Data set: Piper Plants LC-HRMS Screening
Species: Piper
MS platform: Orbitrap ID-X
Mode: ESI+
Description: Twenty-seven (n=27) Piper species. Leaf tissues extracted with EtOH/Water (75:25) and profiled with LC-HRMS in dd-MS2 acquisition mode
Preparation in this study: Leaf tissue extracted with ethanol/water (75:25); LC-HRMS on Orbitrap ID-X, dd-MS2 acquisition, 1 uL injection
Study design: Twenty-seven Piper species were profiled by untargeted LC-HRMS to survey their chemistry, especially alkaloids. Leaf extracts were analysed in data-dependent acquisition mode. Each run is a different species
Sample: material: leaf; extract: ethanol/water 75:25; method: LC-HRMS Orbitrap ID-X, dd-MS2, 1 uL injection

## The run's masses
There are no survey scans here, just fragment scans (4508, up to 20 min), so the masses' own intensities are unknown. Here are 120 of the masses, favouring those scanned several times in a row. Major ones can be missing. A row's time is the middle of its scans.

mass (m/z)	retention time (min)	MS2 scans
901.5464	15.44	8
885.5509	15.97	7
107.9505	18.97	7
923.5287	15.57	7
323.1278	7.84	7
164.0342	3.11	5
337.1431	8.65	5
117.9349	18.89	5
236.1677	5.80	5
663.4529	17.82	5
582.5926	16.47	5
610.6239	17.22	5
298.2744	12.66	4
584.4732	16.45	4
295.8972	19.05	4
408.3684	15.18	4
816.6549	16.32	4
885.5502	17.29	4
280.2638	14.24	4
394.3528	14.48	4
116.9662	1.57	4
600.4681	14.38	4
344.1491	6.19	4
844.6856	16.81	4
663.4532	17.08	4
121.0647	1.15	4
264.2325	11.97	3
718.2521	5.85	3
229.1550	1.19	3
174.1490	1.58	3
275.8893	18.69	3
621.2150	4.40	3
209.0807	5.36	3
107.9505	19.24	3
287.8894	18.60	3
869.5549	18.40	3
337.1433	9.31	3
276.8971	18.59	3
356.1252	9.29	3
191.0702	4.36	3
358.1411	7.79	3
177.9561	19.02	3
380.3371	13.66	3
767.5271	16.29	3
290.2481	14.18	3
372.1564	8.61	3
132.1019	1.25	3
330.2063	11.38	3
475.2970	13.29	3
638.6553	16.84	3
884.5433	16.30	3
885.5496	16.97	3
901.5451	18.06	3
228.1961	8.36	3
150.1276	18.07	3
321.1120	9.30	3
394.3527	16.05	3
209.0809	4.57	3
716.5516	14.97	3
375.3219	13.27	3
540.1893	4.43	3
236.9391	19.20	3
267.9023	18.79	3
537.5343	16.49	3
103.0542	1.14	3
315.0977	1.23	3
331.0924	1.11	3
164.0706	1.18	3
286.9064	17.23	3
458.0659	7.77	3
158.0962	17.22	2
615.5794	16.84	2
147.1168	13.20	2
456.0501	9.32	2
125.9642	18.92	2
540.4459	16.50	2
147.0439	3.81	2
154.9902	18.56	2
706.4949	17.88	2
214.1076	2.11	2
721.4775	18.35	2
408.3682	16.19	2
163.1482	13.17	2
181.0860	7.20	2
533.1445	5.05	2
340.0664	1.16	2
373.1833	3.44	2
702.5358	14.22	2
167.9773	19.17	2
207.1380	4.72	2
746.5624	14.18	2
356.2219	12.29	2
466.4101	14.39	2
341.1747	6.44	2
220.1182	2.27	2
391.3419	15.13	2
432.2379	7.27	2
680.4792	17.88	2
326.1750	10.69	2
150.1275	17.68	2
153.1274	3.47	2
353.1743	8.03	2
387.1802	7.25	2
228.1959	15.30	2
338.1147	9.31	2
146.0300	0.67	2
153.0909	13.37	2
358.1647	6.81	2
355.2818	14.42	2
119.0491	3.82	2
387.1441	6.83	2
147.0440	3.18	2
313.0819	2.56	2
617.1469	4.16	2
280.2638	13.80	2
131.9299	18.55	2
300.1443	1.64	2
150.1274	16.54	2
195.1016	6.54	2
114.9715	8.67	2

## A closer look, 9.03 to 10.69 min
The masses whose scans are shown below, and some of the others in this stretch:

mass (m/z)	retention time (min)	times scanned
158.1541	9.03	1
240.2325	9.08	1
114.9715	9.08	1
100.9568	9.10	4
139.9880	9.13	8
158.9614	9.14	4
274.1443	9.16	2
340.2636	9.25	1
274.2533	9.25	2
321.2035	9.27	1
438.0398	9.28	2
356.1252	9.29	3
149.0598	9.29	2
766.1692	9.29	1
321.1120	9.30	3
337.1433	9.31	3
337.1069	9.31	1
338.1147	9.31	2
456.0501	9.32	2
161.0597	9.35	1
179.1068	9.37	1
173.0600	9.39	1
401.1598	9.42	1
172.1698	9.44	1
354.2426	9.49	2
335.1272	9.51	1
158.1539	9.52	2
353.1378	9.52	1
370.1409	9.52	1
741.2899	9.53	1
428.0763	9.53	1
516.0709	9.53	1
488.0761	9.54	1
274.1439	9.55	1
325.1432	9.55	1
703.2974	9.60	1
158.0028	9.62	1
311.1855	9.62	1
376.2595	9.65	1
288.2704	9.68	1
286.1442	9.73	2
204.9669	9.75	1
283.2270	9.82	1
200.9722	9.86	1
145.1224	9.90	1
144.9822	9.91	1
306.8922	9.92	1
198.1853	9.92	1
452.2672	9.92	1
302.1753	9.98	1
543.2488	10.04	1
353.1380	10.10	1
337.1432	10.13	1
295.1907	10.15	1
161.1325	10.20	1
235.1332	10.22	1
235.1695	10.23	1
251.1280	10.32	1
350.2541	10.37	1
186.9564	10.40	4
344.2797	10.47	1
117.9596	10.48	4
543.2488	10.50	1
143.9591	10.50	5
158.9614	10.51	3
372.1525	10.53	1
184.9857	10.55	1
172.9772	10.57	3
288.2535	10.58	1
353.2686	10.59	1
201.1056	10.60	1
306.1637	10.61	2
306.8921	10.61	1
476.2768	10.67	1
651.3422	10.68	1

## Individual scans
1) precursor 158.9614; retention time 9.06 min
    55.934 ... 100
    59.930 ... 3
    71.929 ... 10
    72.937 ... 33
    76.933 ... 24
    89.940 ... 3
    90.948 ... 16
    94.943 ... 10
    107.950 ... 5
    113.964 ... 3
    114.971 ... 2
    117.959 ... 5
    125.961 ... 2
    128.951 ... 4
Reads as salt cluster ion. (p = 0.80)

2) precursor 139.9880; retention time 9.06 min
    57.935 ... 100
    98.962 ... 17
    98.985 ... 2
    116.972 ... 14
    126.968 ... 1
Reads as inorganic or metal-containing ion. (p = 0.80)

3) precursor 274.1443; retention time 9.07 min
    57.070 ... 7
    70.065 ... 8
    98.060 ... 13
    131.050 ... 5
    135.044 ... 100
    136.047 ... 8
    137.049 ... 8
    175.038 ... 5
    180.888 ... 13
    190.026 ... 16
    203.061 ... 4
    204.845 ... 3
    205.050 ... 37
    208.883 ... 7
Tentative composition C16H20NO3+. (p = 0.61).
Fragment ions: 57.070: C4H9+; 70.065: C4H8N+; 98.060: C5H8NO+; 131.050: C9H7O+; 135.044: C8H7O2+; 175.038: C10H7O3+ (loss of C6H13N)
Ranked candidates for C16H19NO3 [M+H]+: 5-(1,3-benzodioxol-5-yl)-1-pyrrolidin-1-ylpent-4-en-1-one, O=C(CCC=Cc1ccc2c(c1)OCO2)N1CCCC1 (in silico) 17%; something else 83%

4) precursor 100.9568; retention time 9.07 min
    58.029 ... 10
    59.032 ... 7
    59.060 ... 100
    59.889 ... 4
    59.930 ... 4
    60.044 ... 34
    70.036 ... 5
No confident formula. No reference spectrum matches.

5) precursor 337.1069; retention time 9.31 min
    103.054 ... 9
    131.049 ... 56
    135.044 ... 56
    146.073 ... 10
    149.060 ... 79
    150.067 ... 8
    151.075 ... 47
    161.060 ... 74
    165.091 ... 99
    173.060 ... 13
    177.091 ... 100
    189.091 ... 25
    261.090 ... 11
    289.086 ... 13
The ion is C20H17O5+. (p = 1.00). Likely class: Furanoid lignans.
Fragment ions: 103.054: C8H7+; 131.049: C9H7O+; 135.044: C8H7O2+; 146.073: C10H10O+•; 149.060: C9H9O2+; 151.075: C9H11O2+; 161.060: C10H9O2+; 173.060: C11H9O2+; 189.091: C12H13O2+; 261.090: C18H13O2+ (loss of C2H4O3); 289.086: C19H13O3+ (loss of CH4O2)

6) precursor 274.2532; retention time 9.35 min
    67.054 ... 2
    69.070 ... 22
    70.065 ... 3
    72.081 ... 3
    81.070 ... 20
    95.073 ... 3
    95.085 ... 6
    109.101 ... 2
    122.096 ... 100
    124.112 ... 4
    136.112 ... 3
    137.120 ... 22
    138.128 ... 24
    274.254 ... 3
Likely formula C19H31N ([M+H]+, ion C19H32N+). (p = 0.86).
Fragment ions: 69.070: C5H9+; 81.070: C6H9+; 95.085: C7H11+; 122.096: C8H12N+; 124.112: C8H14N+; 138.128: C9H16N+; 274.254: C19H32N+ (precursor)

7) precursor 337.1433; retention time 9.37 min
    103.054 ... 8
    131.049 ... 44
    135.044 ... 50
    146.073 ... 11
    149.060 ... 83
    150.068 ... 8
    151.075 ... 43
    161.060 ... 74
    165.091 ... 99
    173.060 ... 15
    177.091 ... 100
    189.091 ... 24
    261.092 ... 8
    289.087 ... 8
The ion is C21H21O4+. (p = 0.97).
Fragment ions: 103.054: C8H7+; 131.049: C9H7O+; 135.044: C8H7O2+; 146.073: C10H10O+•; 149.060: C9H9O2+; 151.075: C9H11O2+; 161.060: C10H9O2+; 165.091: C10H13O2+; 173.060: C11H9O2+; 177.091: C11H13O2+; 189.091: C12H13O2+

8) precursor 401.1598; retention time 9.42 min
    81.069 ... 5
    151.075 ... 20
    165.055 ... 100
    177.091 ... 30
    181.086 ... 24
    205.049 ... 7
The ion is C22H25O7+. (p = 1.00). Likely class: Furanoid lignans.
Fragment ions: 81.069: C6H9+; 151.075: C9H11O2+; 165.055: C9H9O3+; 177.091: C11H13O2+; 181.086: C10H13O3+; 205.049: C11H9O4+

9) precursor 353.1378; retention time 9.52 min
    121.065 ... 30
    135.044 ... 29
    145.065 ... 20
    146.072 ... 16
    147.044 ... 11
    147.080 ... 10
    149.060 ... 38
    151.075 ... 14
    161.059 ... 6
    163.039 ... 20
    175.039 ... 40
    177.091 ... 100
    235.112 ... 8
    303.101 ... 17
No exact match. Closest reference: arctigenin, COc1cc(CC2C(=O)OCC2Cc2ccc(OC)c(OC)c2)ccc1O ([M+H-H2O]+ 355.1540), shifted by -2.0157 (-H2). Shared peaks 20, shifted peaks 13. That gives C21H21O5+.
Fragment ions: 121.065: C8H9O+; 135.044: C8H7O2+; 145.065: C10H9O+; 146.072: C10H10O+•; 147.044: C9H7O2+; 147.080: C10H11O+; 149.060: C9H9O2+; 151.075: C9H11O2+; 161.059: C10H9O2+; 163.039: C9H7O3+; 175.039: C10H7O3+; 177.091: C11H13O2+; 235.112: C17H15O+; 303.101: C20H15O3+

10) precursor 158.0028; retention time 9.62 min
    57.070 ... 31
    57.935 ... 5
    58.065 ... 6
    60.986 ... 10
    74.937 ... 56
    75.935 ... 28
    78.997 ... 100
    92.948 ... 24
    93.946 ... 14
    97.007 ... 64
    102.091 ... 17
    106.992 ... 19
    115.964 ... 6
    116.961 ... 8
No confident formula. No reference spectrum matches.

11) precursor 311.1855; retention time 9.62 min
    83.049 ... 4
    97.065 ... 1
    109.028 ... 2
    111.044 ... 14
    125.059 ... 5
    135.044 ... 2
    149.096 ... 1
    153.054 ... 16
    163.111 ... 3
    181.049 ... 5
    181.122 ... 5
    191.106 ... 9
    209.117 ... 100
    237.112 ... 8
The ion is C17H27O5+. (p = 0.97).
Fragment ions: 83.049: C5H7O+; 111.044: C6H7O2+; 125.059: C7H9O2+; 153.054: C8H9O3+; 181.049: C9H9O4+; 181.122: C11H17O2+; 191.106: C12H15O2+; 209.117: C12H17O3+; 237.112: C13H17O4+ (loss of C4H10O)

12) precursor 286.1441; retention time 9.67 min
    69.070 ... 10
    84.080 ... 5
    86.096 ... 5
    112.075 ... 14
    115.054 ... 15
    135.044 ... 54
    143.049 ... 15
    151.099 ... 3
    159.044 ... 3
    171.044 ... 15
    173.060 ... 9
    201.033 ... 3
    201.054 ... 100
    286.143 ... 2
Neutral formula C17H19NO3 ([M+H]+); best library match Piperine, SMILES c1cc2c(cc1C=CC=CC(=O)N1CCCCC1)OCO2.
Fragment ions: 69.070: C5H9+; 84.080: C5H10N+ tetrahydropyridinium (piperidine type); 86.096: C5H12N+ (*N1CCCCC1); 112.075: C6H10NO+ (*C(=O)N1CCCCC1); 115.054: C9H7+; 135.044: C8H7O2+; 143.049: C10H7O+; 159.044: C10H7O2+; 171.044: C11H7O2+; 173.060: C11H9O2+ (*C=CC=Cc1ccc2c(c1)OCO2); 201.054: C12H9O3+ (*C(=O)C=CC=Cc1ccc2c(c1)OCO2); 286.143: C17H20NO3+ (precursor)

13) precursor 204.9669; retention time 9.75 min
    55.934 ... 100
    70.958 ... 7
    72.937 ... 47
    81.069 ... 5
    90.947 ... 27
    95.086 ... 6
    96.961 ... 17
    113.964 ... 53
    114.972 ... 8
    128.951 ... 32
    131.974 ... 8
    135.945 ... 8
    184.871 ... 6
Reads as inorganic or metal-containing ion. (p = 0.80)

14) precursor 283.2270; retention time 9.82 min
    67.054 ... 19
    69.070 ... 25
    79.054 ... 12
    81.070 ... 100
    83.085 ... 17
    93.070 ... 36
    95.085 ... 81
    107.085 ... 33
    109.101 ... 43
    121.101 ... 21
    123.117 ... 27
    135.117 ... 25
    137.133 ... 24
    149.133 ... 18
The ion is C17H31O3+. (p = 0.99).
Fragment ions: 67.054: C5H7+; 69.070: C5H9+; 79.054: C6H7+; 81.070: C6H9+; 83.085: C6H11+; 93.070: C7H9+; 95.085: C7H11+; 107.085: C8H11+; 109.101: C8H13+; 121.101: C9H13+; 123.117: C9H15+; 135.117: C10H15+; 137.133: C10H17+; 149.133: C11H17+

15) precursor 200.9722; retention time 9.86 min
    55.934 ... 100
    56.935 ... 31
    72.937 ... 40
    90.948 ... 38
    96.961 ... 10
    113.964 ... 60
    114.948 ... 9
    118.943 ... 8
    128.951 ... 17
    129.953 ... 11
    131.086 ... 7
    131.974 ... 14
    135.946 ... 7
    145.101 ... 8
Reads as inorganic or metal-containing ion. (p = 0.80)

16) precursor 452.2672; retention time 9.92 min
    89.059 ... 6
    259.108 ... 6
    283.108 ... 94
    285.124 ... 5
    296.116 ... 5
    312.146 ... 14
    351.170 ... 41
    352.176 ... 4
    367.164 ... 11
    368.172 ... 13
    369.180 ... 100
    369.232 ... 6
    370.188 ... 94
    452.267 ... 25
Low-mass fragments fit 89.059 C4H9O2+. Ranked ion formulas (unconfirmed): C21H42NO7S+ 0.26. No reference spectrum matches.

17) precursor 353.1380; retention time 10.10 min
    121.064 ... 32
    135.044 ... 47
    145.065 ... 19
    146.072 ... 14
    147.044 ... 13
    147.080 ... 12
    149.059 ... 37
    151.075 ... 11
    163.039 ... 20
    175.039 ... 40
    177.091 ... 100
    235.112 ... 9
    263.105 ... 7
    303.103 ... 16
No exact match. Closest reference: arctigenin, COc1cc(CC2C(=O)OCC2Cc2ccc(OC)c(OC)c2)ccc1O ([M+H-H2O]+ 355.1540), shifted by -2.0157 (-H2). 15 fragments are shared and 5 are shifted. Ion formula C21H21O5+. The scaffold is a hypothesis.
Fragment ions: 121.064: C8H9O+; 135.044: C8H7O2+; 145.065: C10H9O+; 146.072: C10H10O+•; 147.044: C9H7O2+; 147.080: C10H11O+; 149.059: C9H9O2+; 151.075: C9H11O2+; 163.039: C9H7O3+; 175.039: C10H7O3+; 177.091: C11H13O2+; 235.112: C17H15O+; 263.105: C18H15O2+ (loss of C3H6O3)

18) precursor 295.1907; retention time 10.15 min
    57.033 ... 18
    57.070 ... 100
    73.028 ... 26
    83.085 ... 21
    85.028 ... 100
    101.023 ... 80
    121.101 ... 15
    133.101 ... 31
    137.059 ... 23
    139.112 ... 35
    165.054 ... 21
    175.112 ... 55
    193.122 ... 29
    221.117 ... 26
The ion is C17H27O4+. (p = 1.00).
Fragment ions: 57.033: C3H5O+; 57.070: C4H9+; 73.028: C3H5O2+; 83.085: C6H11+; 85.028: C4H5O2+; 101.023: C4H5O3+; 121.101: C9H13+; 133.101: C10H13+; 137.059: C8H9O2+; 139.112: C9H15O+; 165.054: C9H9O3+; 175.112: C12H15O+; 193.122: C12H17O2+; 221.117: C13H17O3+ (loss of C4H10O)

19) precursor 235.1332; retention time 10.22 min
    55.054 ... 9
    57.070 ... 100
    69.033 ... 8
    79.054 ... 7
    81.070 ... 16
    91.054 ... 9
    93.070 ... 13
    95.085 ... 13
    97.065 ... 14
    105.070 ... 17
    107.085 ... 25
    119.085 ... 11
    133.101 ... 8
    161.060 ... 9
The ion is C14H19O3+. (p = 0.99).
Fragment ions: 55.054: C4H7+; 57.070: C4H9+; 69.033: C4H5O+; 79.054: C6H7+; 81.070: C6H9+; 91.054: C7H7+; 93.070: C7H9+; 95.085: C7H11+; 97.065: C6H9O+; 105.070: C8H9+; 107.085: C8H11+; 119.085: C9H11+; 133.101: C10H13+; 161.060: C10H9O2+ (loss of C4H10O)

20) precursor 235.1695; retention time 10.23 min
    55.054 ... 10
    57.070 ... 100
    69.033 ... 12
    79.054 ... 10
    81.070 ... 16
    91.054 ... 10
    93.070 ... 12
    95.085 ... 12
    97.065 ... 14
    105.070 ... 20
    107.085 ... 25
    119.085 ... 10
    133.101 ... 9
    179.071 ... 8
Likely formula C15H22O2 ([M+H]+, ion C15H23O2+). (p = 0.92).
Fragment ions: 55.054: C4H7+; 57.070: C4H9+; 69.033: C4H5O+; 79.054: C6H7+; 81.070: C6H9+; 91.054: C7H7+; 93.070: C7H9+; 95.085: C7H11+; 97.065: C6H9O+; 105.070: C8H9+; 107.085: C8H11+; 119.085: C9H11+; 133.101: C10H13+
Ranked candidates for C15H22O2 [M+H]+: 3,5-Ditert-butyl-4-hydroxybenzaldehyde, CC(C)(C)c1cc(C=O)cc(C(C)(C)C)c1O 17%; 3,7-Bisaboladiene-2,8-dione, CC1=CCC(C(C)=CC(=O)CC(C)C)CC1=O 3%; something else 80%

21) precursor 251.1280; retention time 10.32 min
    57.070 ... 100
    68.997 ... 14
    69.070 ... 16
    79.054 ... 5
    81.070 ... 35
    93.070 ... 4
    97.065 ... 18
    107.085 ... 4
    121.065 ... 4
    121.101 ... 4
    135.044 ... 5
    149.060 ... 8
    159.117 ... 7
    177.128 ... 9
Likely formula C14H18O4 ([M+H]+, ion C14H19O4+). (p = 0.99).
Fragment ions: 57.070: C4H9+; 68.997: C3HO2+; 69.070: C5H9+; 79.054: C6H7+; 81.070: C6H9+; 93.070: C7H9+; 97.065: C6H9O+; 107.085: C8H11+; 121.065: C8H9O+; 135.044: C8H7O2+; 149.060: C9H9O2+; 159.117: C12H15+ (loss of C2H4O4); 177.128: C12H17O+ (loss of C2H2O3)
Ranked candidates for C14H18O4 [M+H]+: 3,6-ditert-butylfuro[3,2-b]furan-2,5-dione, CC(C)(C)C1=C2OC(=O)C(C(C)(C)C)=C2OC1=O 10%; 1,4-ditert-butylfuro[3,4-c]furan-3,6-dione, CC(C)(C)C1=C2C(=O)OC(C(C)(C)C)=C2C(=O)O1 7%; C=CC1(C)COC(=O)C12OC(C(C)CC)=CC2=O 6%; something else 77%

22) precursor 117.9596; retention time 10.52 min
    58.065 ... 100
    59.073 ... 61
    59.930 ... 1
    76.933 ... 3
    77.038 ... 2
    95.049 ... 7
No confident formula. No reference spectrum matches.

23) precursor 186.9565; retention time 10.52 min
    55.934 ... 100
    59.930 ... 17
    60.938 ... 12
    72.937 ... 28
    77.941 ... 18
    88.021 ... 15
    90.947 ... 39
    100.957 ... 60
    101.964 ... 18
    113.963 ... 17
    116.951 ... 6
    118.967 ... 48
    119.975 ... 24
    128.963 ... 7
Reads as inorganic or metal-containing ion. (p = 0.80)

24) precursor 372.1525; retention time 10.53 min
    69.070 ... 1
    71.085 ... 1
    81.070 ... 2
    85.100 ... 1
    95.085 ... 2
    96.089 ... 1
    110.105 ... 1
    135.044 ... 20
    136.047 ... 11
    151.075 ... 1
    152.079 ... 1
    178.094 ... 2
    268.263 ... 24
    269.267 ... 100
The ion is C21H23O6+. The selected precursor is its M+1 isotope peak.

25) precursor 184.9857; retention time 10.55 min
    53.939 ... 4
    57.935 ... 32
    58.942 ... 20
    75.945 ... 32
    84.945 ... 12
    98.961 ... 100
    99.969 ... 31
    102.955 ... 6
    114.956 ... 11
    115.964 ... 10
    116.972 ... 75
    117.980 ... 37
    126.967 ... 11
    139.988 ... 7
Reads as inorganic or metal-containing ion. (p = 0.80)

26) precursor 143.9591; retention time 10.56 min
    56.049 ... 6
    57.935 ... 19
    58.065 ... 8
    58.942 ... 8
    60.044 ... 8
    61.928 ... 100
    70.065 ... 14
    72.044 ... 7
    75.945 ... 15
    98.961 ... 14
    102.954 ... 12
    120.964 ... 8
Reads as inorganic or metal-containing ion. (p = 0.80)

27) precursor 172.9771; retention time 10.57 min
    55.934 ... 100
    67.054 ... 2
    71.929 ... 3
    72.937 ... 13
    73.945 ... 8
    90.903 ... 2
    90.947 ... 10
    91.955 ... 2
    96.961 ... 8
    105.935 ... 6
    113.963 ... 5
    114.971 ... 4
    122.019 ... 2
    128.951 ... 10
Reads as inorganic or metal-containing ion. (p = 0.80)

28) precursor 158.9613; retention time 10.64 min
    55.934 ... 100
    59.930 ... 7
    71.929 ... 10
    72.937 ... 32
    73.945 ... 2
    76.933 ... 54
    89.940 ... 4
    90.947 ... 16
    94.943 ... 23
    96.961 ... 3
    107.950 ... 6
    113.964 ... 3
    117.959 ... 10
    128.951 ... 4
Reads as salt cluster ion. (p = 0.80)

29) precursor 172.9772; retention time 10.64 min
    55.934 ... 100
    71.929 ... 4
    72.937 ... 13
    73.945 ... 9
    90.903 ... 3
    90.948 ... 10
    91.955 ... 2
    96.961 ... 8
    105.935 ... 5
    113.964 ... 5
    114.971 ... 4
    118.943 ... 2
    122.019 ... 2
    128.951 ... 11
Reads as inorganic or metal-containing ion. (p = 0.80)

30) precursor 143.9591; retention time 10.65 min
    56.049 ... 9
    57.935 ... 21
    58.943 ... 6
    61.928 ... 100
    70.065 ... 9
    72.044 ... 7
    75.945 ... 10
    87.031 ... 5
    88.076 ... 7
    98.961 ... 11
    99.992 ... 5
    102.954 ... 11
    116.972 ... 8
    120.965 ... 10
Reads as inorganic or metal-containing ion. (p = 0.80)

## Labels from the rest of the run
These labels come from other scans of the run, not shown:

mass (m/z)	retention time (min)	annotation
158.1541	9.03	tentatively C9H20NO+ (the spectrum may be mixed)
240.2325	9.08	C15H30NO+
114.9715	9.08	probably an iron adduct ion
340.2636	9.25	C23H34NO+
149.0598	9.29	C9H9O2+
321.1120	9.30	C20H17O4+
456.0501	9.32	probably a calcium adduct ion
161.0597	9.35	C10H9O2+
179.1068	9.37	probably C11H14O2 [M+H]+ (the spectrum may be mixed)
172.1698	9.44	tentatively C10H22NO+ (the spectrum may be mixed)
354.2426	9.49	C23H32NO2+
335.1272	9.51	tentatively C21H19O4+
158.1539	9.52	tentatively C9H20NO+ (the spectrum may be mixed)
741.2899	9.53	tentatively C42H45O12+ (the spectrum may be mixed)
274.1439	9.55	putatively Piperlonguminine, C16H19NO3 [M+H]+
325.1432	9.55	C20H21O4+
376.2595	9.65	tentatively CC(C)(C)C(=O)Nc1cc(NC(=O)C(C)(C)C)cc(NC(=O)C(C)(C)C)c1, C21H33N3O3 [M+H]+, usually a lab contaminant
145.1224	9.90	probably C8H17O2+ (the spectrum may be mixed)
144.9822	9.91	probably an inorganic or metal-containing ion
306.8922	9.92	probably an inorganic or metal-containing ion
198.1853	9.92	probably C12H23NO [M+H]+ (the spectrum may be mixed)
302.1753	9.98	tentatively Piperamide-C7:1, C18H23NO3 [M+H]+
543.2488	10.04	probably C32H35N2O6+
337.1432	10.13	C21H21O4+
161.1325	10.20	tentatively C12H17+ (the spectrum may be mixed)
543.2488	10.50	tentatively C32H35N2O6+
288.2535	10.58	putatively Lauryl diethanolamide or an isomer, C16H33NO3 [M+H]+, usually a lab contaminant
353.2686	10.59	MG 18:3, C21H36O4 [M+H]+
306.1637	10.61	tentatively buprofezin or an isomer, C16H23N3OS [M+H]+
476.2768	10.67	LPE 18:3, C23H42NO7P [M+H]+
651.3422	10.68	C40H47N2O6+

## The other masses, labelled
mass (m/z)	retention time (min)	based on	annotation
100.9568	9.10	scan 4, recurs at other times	unknown (perhaps background, or a peak's tail)
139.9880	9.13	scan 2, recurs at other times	probably an inorganic or metal-containing ion (perhaps background, or a peak's tail)
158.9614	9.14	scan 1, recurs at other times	probably a salt cluster ion (perhaps background, or a peak's tail)
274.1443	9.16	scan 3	tentatively C16H20NO3+
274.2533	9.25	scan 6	probably C19H31N [M+H]+
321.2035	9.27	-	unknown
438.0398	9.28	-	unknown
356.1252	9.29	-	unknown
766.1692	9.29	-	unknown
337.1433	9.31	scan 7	C21H21O4+
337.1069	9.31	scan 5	C20H17O5+
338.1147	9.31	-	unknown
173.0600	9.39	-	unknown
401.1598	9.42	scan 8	C22H25O7+
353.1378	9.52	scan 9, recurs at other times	C21H21O5+ (perhaps background, or a peak's tail)
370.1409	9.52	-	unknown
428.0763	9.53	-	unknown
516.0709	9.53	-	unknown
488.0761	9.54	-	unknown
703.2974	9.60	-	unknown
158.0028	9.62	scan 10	unknown
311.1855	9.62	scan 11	C17H27O5+
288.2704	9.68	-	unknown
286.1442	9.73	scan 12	putatively Piperine, C17H19NO3 [M+H]+
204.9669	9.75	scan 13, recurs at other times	probably an inorganic or metal-containing ion (perhaps background, or a peak's tail)
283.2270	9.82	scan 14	C17H31O3+
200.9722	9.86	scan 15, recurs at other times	probably an inorganic or metal-containing ion (perhaps background, or a peak's tail)
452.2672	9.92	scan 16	unknown
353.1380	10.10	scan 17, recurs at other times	C21H21O5+ (perhaps background, or a peak's tail)
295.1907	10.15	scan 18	C17H27O4+
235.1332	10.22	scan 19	C14H19O3+
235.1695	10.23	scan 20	probably C15H22O2 [M+H]+
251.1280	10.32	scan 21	probably C14H18O4 [M+H]+
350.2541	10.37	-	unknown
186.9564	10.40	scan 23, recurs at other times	probably an inorganic or metal-containing ion (perhaps background, or a peak's tail)
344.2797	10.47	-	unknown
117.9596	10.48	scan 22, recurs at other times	unknown (perhaps background, or a peak's tail)
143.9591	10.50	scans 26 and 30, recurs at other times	probably an inorganic or metal-containing ion (perhaps background, or a peak's tail)
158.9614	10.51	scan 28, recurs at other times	probably a salt cluster ion (perhaps background, or a peak's tail)
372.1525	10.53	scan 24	perhaps an isotope peak of C21H23O6+
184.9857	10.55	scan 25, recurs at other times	probably an inorganic or metal-containing ion (perhaps background, or a peak's tail)
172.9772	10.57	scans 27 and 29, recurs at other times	probably an inorganic or metal-containing ion (perhaps background, or a peak's tail)
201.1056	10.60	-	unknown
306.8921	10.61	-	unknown